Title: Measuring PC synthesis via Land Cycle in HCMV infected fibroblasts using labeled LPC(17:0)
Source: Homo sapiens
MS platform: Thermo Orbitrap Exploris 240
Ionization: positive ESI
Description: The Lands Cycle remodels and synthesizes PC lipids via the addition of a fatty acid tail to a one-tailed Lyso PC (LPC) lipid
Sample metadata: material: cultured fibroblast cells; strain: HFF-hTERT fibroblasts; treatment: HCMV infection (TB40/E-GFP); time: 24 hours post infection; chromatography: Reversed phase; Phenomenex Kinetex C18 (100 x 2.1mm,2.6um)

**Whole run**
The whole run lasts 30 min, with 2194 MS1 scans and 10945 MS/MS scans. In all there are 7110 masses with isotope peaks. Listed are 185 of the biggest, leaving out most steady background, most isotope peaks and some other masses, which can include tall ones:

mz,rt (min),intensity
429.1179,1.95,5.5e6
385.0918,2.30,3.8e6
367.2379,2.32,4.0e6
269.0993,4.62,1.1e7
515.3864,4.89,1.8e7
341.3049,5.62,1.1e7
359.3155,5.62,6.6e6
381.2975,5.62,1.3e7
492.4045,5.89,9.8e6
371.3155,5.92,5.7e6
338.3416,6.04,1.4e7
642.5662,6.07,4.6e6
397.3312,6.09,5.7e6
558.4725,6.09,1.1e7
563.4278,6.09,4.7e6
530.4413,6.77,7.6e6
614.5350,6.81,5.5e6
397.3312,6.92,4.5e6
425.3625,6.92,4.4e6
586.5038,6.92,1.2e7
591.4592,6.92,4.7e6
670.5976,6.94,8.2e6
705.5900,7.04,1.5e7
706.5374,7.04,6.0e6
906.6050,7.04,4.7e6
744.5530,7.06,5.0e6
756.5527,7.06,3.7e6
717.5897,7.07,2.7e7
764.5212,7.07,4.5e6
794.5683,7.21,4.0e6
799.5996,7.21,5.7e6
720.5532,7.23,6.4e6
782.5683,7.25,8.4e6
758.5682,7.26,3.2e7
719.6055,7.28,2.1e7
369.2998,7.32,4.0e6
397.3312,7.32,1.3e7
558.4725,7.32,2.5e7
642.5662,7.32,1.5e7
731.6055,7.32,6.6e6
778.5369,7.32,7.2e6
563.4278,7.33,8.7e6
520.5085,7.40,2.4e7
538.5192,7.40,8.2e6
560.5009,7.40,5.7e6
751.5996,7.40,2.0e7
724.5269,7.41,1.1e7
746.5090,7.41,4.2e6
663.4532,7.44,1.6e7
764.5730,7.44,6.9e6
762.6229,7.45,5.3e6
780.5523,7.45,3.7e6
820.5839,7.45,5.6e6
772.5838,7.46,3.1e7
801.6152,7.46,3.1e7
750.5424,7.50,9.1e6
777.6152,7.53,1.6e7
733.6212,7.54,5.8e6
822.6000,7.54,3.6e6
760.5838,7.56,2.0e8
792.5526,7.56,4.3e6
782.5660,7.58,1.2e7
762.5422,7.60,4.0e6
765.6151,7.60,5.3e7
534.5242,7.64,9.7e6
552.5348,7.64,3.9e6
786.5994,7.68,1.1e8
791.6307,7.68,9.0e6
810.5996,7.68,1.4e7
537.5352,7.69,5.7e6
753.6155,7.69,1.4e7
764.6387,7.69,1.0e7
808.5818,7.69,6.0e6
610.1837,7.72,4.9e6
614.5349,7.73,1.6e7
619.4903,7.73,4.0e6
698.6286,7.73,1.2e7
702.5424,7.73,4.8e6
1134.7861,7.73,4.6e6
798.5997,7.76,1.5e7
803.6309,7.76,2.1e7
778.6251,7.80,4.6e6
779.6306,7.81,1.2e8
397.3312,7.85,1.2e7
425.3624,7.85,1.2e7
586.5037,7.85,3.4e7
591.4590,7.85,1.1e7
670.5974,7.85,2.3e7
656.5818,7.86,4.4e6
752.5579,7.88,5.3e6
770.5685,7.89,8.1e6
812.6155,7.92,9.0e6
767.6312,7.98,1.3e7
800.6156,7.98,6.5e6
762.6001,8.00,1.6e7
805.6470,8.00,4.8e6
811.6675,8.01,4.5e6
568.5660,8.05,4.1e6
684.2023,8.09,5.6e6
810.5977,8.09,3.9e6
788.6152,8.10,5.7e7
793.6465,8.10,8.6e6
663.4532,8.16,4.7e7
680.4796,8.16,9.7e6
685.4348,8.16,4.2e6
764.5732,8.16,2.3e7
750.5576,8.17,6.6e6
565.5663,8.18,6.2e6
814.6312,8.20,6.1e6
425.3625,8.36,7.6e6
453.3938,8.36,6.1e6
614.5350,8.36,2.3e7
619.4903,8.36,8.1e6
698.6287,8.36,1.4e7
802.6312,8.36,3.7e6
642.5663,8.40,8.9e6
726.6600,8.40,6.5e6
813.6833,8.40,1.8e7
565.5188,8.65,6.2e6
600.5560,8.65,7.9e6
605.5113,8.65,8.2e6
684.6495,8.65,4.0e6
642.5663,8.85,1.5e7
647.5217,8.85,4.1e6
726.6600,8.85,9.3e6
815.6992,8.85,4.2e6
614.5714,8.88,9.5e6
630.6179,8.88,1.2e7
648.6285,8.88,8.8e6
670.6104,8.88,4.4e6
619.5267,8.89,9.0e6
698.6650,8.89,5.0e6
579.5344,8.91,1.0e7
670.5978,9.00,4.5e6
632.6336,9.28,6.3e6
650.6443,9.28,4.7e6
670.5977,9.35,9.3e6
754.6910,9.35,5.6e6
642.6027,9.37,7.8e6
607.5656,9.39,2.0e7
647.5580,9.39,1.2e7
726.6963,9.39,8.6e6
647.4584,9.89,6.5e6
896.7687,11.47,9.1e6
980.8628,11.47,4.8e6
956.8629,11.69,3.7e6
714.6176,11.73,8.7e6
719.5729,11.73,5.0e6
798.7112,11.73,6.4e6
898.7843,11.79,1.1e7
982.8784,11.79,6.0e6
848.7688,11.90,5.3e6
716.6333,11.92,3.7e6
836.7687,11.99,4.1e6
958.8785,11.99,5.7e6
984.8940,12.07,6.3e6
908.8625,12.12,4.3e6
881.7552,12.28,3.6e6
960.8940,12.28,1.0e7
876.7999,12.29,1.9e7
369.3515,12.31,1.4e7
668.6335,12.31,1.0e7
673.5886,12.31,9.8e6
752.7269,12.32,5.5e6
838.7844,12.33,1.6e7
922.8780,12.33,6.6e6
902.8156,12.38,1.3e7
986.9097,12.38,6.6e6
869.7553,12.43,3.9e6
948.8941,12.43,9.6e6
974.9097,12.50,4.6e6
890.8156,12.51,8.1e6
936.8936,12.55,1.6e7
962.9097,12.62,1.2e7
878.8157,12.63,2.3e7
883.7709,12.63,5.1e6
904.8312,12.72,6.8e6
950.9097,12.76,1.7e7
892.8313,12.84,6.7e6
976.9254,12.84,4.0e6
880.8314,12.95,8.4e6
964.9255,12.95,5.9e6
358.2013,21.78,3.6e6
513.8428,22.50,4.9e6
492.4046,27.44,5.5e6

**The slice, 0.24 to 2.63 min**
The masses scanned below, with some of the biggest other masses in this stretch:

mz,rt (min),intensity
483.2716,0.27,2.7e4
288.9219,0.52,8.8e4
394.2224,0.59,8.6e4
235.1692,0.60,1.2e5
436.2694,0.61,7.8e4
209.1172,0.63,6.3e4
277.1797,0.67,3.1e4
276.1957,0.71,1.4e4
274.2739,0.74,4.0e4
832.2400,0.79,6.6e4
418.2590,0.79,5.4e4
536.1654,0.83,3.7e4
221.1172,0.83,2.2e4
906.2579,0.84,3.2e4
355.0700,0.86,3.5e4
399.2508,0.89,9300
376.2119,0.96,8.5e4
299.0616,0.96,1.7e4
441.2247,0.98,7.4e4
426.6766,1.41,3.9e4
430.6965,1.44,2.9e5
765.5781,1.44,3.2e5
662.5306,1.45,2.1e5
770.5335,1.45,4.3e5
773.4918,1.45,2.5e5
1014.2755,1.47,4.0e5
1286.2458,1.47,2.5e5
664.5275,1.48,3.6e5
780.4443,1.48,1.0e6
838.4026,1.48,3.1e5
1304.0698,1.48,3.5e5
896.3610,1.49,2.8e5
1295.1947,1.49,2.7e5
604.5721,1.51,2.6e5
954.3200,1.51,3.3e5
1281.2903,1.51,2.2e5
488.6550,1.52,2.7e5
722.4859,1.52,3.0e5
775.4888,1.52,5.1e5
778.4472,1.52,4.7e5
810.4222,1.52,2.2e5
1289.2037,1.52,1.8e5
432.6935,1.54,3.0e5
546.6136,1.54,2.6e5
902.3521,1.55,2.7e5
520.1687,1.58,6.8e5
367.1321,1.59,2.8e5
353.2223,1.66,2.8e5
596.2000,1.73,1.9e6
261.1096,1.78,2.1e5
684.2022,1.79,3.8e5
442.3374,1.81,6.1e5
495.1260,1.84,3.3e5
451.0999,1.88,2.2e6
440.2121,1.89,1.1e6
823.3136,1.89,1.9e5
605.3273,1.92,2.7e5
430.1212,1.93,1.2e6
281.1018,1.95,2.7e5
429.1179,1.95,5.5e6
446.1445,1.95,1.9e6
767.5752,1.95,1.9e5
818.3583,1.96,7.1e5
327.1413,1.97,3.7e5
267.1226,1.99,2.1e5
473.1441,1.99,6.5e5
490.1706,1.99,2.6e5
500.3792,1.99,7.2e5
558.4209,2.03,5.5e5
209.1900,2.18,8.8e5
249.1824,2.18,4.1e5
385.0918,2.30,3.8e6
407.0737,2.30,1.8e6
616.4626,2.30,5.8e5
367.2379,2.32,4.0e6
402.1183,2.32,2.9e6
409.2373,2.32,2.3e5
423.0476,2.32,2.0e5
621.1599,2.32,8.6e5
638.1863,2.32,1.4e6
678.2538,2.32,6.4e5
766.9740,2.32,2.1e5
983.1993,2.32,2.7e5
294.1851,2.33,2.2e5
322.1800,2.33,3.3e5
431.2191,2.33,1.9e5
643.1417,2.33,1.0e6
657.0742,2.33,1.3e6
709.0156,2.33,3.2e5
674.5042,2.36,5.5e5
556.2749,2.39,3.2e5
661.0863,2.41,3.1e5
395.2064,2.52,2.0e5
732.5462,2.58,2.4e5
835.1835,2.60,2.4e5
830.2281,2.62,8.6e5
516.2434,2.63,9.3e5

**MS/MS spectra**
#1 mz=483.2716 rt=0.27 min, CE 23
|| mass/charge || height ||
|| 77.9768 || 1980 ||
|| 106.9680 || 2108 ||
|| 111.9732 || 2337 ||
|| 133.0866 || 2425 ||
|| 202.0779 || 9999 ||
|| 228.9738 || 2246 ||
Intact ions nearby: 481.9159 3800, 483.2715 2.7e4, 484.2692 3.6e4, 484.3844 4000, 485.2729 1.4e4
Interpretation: Ranked ion formulas (unconfirmed): C22H44O9P+ 0.16.

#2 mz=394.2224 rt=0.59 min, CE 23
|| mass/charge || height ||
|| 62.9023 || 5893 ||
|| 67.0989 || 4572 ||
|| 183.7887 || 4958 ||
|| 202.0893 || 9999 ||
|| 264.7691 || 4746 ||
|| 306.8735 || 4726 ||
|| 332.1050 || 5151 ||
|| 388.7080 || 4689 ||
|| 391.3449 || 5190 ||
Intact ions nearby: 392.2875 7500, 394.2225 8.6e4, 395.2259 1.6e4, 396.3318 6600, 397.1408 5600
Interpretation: Tentative composition C21H32NO6+. This ion alone may not settle the call. Some main peaks are unassigned, so the spectrum may be mixed.

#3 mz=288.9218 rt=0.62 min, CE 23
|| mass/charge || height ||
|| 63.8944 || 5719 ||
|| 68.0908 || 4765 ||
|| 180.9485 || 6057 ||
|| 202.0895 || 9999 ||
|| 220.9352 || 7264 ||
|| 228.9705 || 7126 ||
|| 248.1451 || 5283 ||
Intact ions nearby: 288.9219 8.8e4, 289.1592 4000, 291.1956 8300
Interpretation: Reads as inorganic or metal-containing ion. A better scan would help confirm this. Confidence 0.78.

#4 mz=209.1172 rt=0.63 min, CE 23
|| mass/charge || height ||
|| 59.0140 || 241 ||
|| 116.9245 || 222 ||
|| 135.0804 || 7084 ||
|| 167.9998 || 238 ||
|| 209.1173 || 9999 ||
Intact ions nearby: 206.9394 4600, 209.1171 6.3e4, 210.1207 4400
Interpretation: Likely formula C12H16O3 ([M+H]+, ion C12H17O3+). Confidence 0.72.
Peak formulas, by exact mass:
135.0804 = C9H11O+ (loss of C3H6O2)
209.1173 = C12H17O3+ precursor

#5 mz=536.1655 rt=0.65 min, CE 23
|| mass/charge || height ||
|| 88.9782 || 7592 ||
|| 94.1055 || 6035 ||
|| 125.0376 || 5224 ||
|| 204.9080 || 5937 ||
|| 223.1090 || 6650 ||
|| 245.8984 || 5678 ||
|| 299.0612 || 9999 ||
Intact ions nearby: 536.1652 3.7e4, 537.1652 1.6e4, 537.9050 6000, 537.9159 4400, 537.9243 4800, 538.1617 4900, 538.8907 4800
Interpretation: Reads as siloxane background ion. A better scan would help confirm this. Confidence 0.93.

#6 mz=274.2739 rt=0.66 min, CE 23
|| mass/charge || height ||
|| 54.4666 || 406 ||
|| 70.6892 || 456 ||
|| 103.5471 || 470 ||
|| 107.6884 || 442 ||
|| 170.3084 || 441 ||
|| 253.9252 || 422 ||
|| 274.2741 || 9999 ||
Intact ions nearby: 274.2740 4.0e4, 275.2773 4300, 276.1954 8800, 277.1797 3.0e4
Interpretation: Tentative composition C16H36NO2+. A better scan would help confirm this.

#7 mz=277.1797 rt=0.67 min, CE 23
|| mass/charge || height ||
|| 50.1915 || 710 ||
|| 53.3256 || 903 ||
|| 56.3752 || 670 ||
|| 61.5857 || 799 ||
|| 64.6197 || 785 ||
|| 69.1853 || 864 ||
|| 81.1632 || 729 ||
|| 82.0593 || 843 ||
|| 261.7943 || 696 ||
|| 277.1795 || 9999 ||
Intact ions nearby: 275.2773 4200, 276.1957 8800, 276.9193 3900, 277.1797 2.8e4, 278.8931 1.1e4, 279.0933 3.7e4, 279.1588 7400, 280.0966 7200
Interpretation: Ion formula C17H25O3+; adduct and structure open. A better scan would help confirm this.

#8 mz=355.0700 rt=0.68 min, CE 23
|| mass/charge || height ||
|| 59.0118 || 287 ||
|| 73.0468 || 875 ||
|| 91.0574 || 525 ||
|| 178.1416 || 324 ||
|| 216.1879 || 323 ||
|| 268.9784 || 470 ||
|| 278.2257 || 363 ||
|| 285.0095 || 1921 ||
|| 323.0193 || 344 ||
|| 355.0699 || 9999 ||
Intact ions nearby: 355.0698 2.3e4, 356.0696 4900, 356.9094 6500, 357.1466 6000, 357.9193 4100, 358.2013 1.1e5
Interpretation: Reads as siloxane background ion. Confidence 0.95.

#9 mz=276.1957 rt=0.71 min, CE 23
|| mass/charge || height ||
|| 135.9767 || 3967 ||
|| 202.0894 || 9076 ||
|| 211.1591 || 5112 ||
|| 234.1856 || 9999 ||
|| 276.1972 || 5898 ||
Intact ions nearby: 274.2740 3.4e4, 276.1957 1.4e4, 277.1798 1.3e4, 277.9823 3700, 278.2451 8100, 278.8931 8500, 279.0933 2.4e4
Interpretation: Ion formula C17H26NO2+; adduct and structure open. Some main peaks are unassigned, so the spectrum may be mixed.

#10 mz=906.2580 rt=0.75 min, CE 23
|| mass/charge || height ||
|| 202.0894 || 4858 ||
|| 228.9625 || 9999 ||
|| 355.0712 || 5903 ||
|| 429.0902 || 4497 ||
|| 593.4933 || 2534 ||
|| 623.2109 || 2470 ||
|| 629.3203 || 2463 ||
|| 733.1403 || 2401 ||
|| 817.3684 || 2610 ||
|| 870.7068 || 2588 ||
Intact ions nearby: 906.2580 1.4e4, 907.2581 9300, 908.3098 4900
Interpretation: Reads as siloxane background ion. A better scan would help confirm this. Confidence 0.93.

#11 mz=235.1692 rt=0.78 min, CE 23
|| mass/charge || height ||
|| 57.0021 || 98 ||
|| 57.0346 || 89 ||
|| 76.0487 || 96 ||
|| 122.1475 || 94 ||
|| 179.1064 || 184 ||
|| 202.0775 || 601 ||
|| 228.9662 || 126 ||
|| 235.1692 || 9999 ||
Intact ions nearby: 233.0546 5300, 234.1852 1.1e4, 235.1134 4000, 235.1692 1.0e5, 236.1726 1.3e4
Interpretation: Tentative composition C15H23O2+.

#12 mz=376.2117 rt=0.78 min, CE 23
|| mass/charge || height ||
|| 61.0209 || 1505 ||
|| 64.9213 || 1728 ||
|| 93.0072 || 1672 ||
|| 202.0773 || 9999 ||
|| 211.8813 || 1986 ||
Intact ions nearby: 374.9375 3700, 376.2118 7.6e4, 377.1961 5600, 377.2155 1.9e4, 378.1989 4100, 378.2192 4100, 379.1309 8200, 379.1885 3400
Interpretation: Tentative composition C21H30NO5+. Confidence 0.60.
Chance of each structure for C21H26O5 [M+NH4]+:
prednisone, CC12C=CC(=O)C=C1CCC1C2C(=O)CC2(C)C1CCC2(O)C(=O)CO, p=37%
something else, p=63%
Peak formulas, by exact mass:
202.0773 = C16H10+•

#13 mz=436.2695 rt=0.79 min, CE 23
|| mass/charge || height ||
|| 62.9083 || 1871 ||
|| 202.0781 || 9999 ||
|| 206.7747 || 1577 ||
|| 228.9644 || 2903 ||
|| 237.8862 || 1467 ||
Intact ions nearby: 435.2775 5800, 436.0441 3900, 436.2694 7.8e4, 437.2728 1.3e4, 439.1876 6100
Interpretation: Tentative composition C24H38NO6+. A better scan would help confirm this. Confidence 0.71.
Peak formulas, by exact mass:
202.0781 = C16H10+•

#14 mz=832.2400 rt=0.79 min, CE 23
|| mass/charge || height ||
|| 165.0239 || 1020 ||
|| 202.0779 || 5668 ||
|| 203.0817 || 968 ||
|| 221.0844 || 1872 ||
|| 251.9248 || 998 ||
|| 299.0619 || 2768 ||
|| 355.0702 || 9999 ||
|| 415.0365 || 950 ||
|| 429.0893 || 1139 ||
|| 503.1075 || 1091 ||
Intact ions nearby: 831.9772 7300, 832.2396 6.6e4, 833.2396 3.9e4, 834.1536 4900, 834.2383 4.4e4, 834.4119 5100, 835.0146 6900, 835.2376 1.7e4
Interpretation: Reads as siloxane background ion. Confidence 0.95.

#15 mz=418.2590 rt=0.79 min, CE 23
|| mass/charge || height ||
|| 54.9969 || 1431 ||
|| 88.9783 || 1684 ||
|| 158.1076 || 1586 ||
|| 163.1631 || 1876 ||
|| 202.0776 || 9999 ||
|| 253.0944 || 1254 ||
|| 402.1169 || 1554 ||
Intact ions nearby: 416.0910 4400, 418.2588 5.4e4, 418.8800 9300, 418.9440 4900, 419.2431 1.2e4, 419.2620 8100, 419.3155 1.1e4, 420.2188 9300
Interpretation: Tentative composition C24H36NO5+. This ion alone may not settle the call. Confidence 0.56.
Peak formulas, by exact mass:
202.0776 = C16H10+•
253.0944 = C12H15NO5+•

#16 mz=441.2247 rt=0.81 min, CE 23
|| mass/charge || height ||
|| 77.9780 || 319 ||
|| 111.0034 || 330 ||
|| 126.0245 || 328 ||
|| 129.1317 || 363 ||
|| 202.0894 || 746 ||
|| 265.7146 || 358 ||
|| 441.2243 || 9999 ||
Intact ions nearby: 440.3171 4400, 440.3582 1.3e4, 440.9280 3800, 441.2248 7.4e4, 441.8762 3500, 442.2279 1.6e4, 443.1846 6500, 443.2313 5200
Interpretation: Tentative composition C24H34NaO6+. This ion alone may not settle the call.

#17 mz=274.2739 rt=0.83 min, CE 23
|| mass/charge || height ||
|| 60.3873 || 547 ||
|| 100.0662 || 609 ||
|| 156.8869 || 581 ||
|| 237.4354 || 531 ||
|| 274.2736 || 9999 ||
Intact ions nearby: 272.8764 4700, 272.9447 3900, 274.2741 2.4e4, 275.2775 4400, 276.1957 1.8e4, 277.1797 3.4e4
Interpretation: Tentative composition C16H36NO2+. A better scan would help confirm this.

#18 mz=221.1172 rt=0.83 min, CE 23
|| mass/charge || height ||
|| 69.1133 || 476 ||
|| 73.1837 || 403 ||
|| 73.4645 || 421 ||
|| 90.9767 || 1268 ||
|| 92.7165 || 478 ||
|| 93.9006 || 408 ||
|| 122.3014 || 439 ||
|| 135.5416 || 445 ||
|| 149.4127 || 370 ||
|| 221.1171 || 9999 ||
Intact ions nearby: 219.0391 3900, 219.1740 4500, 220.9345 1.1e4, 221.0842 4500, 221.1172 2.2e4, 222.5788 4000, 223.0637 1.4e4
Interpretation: Tentative composition C13H17O3+. May be an in-source fragment.

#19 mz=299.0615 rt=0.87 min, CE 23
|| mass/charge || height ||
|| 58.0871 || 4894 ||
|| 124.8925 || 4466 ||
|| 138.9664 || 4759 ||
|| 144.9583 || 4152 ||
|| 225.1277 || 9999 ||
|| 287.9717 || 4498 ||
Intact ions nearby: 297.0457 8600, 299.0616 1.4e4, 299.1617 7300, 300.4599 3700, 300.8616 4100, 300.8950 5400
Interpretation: Reads as inorganic or metal-containing ion. Confidence 0.65.

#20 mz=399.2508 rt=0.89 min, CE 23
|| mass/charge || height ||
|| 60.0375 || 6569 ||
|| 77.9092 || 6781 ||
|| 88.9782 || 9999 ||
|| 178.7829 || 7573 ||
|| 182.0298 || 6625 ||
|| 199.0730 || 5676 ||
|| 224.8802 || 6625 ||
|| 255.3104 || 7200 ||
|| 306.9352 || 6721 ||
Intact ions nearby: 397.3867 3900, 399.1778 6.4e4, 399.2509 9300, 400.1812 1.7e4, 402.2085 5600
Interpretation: [M+H]+ of C18H39O7P; best candidate, uncertain: Tri(butoxyethyl)phosphate, CCCCOCCOP(=O)(OCCOCCCC)OCCOCCCC. The spectrum may be mixed.

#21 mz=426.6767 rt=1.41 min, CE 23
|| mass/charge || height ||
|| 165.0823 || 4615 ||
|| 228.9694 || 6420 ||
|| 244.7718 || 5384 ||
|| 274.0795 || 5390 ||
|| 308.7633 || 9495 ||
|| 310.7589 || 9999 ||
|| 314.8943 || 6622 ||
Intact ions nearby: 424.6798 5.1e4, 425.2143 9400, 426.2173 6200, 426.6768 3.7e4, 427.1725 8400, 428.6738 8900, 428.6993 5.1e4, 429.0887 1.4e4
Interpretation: Reads as inorganic or metal-containing ion. Confidence 0.65.

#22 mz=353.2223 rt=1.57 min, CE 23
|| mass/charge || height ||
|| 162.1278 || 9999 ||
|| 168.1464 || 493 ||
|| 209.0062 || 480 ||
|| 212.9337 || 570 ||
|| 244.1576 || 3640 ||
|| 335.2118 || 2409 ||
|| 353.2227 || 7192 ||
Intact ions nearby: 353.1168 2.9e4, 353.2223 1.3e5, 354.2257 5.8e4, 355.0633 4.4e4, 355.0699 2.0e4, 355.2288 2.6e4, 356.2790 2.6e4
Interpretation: Ion formula C22H29N2O2+; adduct and structure open. Confidence 1.00. Likely class: Oxazinanes.
Peak formulas, by exact mass:
162.1278 = C11H16N+
244.1576 = C15H20N2O+•
335.2118 = C22H27N2O+ (loss of H2O)
353.2227 = C22H29N2O2+ precursor

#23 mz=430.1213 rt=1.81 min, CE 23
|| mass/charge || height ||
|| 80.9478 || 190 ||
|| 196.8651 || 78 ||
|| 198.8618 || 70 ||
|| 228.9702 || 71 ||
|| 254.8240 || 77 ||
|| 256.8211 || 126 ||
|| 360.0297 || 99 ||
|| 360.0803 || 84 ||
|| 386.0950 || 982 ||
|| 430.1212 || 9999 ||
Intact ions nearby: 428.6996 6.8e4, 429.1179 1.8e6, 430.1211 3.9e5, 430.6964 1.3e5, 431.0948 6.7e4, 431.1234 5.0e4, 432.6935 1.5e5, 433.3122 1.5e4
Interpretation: Ranked ion formulas (unconfirmed): C13H25N3O11P+ 0.10.

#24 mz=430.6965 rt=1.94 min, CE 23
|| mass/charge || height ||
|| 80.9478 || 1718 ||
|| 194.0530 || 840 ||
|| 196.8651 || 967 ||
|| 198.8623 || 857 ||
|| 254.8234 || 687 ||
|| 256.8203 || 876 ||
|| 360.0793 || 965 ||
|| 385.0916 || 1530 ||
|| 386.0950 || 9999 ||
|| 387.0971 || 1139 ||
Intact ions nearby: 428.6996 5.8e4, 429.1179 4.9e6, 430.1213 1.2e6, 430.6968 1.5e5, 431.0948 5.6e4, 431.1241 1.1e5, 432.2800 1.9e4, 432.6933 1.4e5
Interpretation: Reads as inorganic or metal-containing ion. A better scan would help confirm this. Confidence 0.78. The spectrum may be mixed.

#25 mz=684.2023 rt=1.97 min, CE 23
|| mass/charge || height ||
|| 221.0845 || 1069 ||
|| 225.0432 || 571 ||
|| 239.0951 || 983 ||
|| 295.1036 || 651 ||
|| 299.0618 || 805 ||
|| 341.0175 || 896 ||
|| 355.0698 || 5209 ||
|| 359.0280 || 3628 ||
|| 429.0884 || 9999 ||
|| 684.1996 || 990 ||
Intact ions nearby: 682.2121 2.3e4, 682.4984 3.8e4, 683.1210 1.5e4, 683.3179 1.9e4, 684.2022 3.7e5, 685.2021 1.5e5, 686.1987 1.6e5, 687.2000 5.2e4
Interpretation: Reads as siloxane background ion. Confidence 0.95.

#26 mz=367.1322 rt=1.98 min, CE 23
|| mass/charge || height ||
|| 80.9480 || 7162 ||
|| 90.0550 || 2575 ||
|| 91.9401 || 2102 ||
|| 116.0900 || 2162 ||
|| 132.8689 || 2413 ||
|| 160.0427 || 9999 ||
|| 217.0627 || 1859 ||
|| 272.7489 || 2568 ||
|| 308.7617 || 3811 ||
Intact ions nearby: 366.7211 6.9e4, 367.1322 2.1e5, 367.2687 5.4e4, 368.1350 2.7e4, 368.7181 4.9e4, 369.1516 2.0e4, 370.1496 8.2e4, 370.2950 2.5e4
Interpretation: Ion formula C17H23N2O5S+; adduct and structure open. A better scan would help confirm this. Some main peaks are unassigned, so the spectrum may be mixed.

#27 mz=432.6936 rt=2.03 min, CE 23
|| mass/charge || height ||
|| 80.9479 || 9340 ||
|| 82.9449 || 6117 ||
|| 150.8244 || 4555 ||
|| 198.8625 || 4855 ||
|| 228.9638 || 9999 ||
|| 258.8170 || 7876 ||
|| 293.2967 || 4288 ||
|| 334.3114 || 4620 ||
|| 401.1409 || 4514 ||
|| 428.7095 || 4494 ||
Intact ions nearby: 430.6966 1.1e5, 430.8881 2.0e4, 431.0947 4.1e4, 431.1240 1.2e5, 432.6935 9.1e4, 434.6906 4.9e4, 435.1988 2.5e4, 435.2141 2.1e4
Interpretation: Reads as inorganic or metal-containing ion. Confidence 0.65.

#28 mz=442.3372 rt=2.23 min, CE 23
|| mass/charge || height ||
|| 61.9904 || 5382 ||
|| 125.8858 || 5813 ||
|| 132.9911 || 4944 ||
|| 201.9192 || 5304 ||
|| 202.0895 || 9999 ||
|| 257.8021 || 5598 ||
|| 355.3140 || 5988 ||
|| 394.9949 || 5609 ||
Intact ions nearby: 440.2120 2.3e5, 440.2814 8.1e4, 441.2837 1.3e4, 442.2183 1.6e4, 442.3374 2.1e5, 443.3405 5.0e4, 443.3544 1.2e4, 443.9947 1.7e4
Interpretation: Tentative composition C21H48NO8+. This ion alone may not settle the call.

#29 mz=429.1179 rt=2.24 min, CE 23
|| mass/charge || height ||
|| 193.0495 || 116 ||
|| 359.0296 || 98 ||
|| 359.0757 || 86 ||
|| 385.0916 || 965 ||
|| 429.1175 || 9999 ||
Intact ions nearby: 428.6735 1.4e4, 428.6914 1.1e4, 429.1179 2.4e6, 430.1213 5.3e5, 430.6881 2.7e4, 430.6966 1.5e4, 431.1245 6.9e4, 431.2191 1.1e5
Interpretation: Reads as siloxane background ion. A better scan would help confirm this. Confidence 0.93.

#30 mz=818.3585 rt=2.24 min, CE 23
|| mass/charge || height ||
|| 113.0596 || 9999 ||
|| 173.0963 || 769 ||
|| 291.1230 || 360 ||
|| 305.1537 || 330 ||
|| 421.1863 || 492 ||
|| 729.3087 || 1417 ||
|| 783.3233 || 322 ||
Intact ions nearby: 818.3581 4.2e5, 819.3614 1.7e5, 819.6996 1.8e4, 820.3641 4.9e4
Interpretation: Tentative composition C41H56NO16+. Confidence 0.57.
Peak formulas, by exact mass:
113.0596 = C6H9O2+
173.0963 = C12H13O+
421.1863 = C22H29O8+

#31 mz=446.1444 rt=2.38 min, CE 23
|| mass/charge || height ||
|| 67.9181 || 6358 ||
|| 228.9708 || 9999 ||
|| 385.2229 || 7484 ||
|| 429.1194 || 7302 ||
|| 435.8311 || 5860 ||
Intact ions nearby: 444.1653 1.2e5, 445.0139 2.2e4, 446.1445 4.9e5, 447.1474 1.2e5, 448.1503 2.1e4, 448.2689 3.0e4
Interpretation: Tentative composition C22H24NO9+. This ion alone may not settle the call. Some main peaks are unassigned, so the spectrum may be mixed.

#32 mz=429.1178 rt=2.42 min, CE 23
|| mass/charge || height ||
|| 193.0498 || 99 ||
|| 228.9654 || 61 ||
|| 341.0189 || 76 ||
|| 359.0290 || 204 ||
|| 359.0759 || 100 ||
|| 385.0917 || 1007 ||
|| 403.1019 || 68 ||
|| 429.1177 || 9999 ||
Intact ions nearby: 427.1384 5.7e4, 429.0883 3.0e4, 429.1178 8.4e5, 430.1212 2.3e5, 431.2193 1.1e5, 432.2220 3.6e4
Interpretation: Reads as siloxane background ion. A better scan would help confirm this. Confidence 0.93.

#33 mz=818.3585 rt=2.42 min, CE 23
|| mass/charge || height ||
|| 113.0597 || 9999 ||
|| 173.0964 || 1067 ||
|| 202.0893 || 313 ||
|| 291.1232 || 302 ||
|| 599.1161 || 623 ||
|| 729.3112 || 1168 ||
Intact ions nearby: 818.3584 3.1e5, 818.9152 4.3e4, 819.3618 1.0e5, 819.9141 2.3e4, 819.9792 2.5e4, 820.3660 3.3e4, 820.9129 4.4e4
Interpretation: Tentative composition C41H56NO16+. Confidence 0.57.
Peak formulas, by exact mass:
113.0597 = C6H9O2+
173.0964 = C12H13O+
729.3112 = C38H49O14+ (loss of C3H7NO2)

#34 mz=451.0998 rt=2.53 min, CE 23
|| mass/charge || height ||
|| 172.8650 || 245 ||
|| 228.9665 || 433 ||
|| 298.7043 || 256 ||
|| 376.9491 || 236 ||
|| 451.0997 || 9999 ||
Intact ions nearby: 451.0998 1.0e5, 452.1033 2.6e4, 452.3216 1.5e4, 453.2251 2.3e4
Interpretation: Tentative composition C22H20NaO9+. This ion alone may not settle the call.

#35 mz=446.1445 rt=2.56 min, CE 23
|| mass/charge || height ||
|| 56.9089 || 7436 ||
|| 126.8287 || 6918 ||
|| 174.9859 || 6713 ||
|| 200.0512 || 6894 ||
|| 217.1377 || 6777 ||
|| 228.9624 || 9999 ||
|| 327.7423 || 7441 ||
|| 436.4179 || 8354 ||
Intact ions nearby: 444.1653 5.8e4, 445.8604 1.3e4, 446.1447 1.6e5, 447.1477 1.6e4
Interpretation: Appears at about the same time as scan 34, and the two masses fit one molecule, C22H20O9, as [M+Na]+ there and [M+NH4]+ here. That would make the ion C22H24NO9+.

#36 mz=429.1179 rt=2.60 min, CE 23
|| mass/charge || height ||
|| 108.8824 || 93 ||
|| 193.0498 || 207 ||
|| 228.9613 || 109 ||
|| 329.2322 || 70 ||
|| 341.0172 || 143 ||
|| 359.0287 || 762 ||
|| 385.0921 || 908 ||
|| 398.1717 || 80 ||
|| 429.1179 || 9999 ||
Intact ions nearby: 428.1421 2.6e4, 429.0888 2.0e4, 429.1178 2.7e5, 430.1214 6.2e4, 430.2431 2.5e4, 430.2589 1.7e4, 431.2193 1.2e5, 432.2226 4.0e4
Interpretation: Comes out with scan 34, and the two masses fit one molecule, C22H20O9, as [M+Na]+ there and [M+H]+ here. From this scan alone: Reads as siloxane background ion. A better scan would help confirm this. Confidence 0.93.

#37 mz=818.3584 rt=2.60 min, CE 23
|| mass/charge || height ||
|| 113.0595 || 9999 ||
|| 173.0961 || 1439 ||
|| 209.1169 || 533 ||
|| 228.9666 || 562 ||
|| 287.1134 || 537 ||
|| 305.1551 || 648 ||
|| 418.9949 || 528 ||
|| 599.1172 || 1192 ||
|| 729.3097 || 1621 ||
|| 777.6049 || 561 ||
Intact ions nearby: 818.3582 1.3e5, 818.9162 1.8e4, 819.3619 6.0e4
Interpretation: Tentative composition C41H56NO16+. Confidence 0.57.
Peak formulas, by exact mass:
113.0595 = C6H9O2+
173.0961 = C12H13O+
209.1169 = C12H17O3+
287.1134 = C13H19O7+
729.3097 = C38H49O14+ (loss of C3H7NO2)

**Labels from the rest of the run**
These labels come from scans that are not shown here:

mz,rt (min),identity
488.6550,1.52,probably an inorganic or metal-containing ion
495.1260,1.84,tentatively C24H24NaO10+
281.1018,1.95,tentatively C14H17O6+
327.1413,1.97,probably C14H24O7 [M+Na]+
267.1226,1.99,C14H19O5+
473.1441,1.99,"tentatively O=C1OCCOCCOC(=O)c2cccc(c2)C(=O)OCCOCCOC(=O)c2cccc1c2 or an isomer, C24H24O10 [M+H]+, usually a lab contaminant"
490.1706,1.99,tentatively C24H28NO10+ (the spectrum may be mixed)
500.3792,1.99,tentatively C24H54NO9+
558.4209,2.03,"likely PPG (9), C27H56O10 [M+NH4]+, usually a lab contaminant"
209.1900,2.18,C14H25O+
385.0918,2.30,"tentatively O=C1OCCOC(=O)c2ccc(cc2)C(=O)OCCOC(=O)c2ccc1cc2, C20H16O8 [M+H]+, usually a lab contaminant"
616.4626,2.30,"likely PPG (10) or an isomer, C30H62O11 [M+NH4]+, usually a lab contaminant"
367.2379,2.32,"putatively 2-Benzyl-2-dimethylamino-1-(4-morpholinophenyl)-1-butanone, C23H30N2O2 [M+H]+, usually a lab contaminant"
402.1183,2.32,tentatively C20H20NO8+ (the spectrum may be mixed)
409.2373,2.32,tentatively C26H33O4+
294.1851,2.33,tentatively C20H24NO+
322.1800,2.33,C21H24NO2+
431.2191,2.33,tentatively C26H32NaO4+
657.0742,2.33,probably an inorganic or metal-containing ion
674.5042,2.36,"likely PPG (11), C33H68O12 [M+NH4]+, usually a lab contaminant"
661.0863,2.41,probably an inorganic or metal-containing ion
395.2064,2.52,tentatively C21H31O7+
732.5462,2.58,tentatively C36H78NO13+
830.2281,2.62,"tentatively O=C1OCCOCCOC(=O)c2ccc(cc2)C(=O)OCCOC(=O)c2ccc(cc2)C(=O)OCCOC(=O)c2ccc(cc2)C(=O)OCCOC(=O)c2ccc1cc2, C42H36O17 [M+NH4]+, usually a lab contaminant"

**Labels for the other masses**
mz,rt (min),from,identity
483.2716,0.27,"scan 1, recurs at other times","no label (perhaps background, or a peak's tail)"
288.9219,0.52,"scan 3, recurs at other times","probably an inorganic or metal-containing ion (perhaps background, or a peak's tail)"
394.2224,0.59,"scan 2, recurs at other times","tentatively C21H32NO6+ (the spectrum may be mixed) (perhaps background, or a peak's tail)"
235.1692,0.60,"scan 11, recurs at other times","tentatively C15H23O2+ (perhaps background, or a peak's tail)"
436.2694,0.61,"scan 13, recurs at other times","tentatively C24H38NO6+ (perhaps background, or a peak's tail)"
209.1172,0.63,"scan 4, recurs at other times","probably C12H16O3 [M+H]+ (perhaps background, or a peak's tail)"
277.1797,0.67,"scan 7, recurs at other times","probably C17H25O3+ (perhaps background, or a peak's tail)"
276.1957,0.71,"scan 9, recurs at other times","probably C17H26NO2+ (the spectrum may be mixed) (perhaps background, or a peak's tail)"
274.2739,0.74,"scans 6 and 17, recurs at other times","tentatively C16H36NO2+ (perhaps background, or a peak's tail)"
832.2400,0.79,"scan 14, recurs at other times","probably a siloxane background ion (perhaps background, or a peak's tail)"
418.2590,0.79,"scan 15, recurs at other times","tentatively C24H36NO5+ (perhaps background, or a peak's tail)"
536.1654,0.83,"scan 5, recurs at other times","probably a siloxane background ion (perhaps background, or a peak's tail)"
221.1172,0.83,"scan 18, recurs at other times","tentatively C13H17O3+ (perhaps background, or a peak's tail)"
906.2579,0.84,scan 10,probably a siloxane background ion
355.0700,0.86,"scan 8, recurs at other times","probably a siloxane background ion (perhaps background, or a peak's tail)"
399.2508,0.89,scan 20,"tentatively Tri(butoxyethyl)phosphate, C18H39O7P [M+H]+ (the spectrum may be mixed), usually a lab contaminant"
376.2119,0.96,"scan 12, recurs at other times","tentatively C21H30NO5+ (perhaps background, or a peak's tail)"
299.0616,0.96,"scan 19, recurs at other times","probably an inorganic or metal-containing ion (perhaps background, or a peak's tail)"
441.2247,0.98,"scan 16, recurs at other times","tentatively C24H34NaO6+ (perhaps background, or a peak's tail)"
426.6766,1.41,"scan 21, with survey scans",probably an isotope peak of 424.6797
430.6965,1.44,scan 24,probably an inorganic or metal-containing ion
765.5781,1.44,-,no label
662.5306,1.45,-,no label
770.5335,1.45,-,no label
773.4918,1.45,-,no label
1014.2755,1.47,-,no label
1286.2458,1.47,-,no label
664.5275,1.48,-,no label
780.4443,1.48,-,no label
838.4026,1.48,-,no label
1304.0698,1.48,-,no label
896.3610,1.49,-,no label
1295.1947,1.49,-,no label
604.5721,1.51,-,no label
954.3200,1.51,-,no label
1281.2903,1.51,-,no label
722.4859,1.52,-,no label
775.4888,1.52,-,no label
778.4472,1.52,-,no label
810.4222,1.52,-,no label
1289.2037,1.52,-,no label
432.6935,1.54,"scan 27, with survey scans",probably an isotope peak of 430.6965
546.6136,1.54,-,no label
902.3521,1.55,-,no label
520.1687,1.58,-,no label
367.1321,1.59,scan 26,probably C17H23N2O5S+ (the spectrum may be mixed)
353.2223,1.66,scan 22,C22H29N2O2+
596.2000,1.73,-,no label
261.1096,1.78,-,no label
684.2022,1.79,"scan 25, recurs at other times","probably a siloxane background ion (perhaps background, or a peak's tail)"
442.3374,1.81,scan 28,tentatively C21H48NO8+
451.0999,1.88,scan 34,"tentatively C22H20NaO9+, which with 429.1179 and 446.1445 fits [M+Na]+ of C22H20O9"
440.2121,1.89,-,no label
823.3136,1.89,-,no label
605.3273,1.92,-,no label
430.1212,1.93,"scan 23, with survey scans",probably an isotope peak of 429.1179
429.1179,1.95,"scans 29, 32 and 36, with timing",probably [M+H]+ of the molecule that gives 451.0999 (tentatively C22H20O9)
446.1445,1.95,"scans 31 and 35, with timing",probably [M+NH4]+ of the molecule that gives 451.0999 (tentatively C22H20O9)
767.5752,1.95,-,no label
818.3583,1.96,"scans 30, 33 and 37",tentatively C41H56NO16+
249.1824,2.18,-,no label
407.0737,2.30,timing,"probably [M+Na]+ of the molecule that gives 385.0918 (C20H16O8), usually a lab contaminant"
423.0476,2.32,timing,"probably [M+K]+ of the molecule that gives 385.0918 (C20H16O8), usually a lab contaminant"
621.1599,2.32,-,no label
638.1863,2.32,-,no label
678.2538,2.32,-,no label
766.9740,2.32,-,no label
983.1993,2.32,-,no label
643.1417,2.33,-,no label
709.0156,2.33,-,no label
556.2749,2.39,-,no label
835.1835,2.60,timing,"probably [M+Na]+ of the molecule that gives 830.2281 (C42H36O17), usually a lab contaminant"
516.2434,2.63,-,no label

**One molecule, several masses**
- At 1.88 min, 3 masses probably come from one molecule, C22H20O9: 451.0999 [M+Na]+, 429.1179 [M+H]+ and 446.1445 [M+NH4]+.
- At 2.30 min, 3 masses probably come from one molecule, tentatively O=C1OCCOC(=O)c2ccc(cc2)C(=O)OCCOC(=O)c2ccc1cc2 (C20H16O8), usually a lab contaminant: 385.0918 [M+H]+, 407.0737 [M+Na]+ and 423.0476 [M+K]+.
- At 2.62 min, 2 masses probably come from one molecule, tentatively O=C1OCCOCCOC(=O)c2ccc(cc2)C(=O)OCCOC(=O)c2ccc(cc2)C(=O)OCCOC(=O)c2ccc(cc2)C(=O)OCCOC(=O)c2ccc1cc2 (C42H36O17), usually a lab contaminant: 830.2281 [M+NH4]+ and 835.1835 [M+Na]+.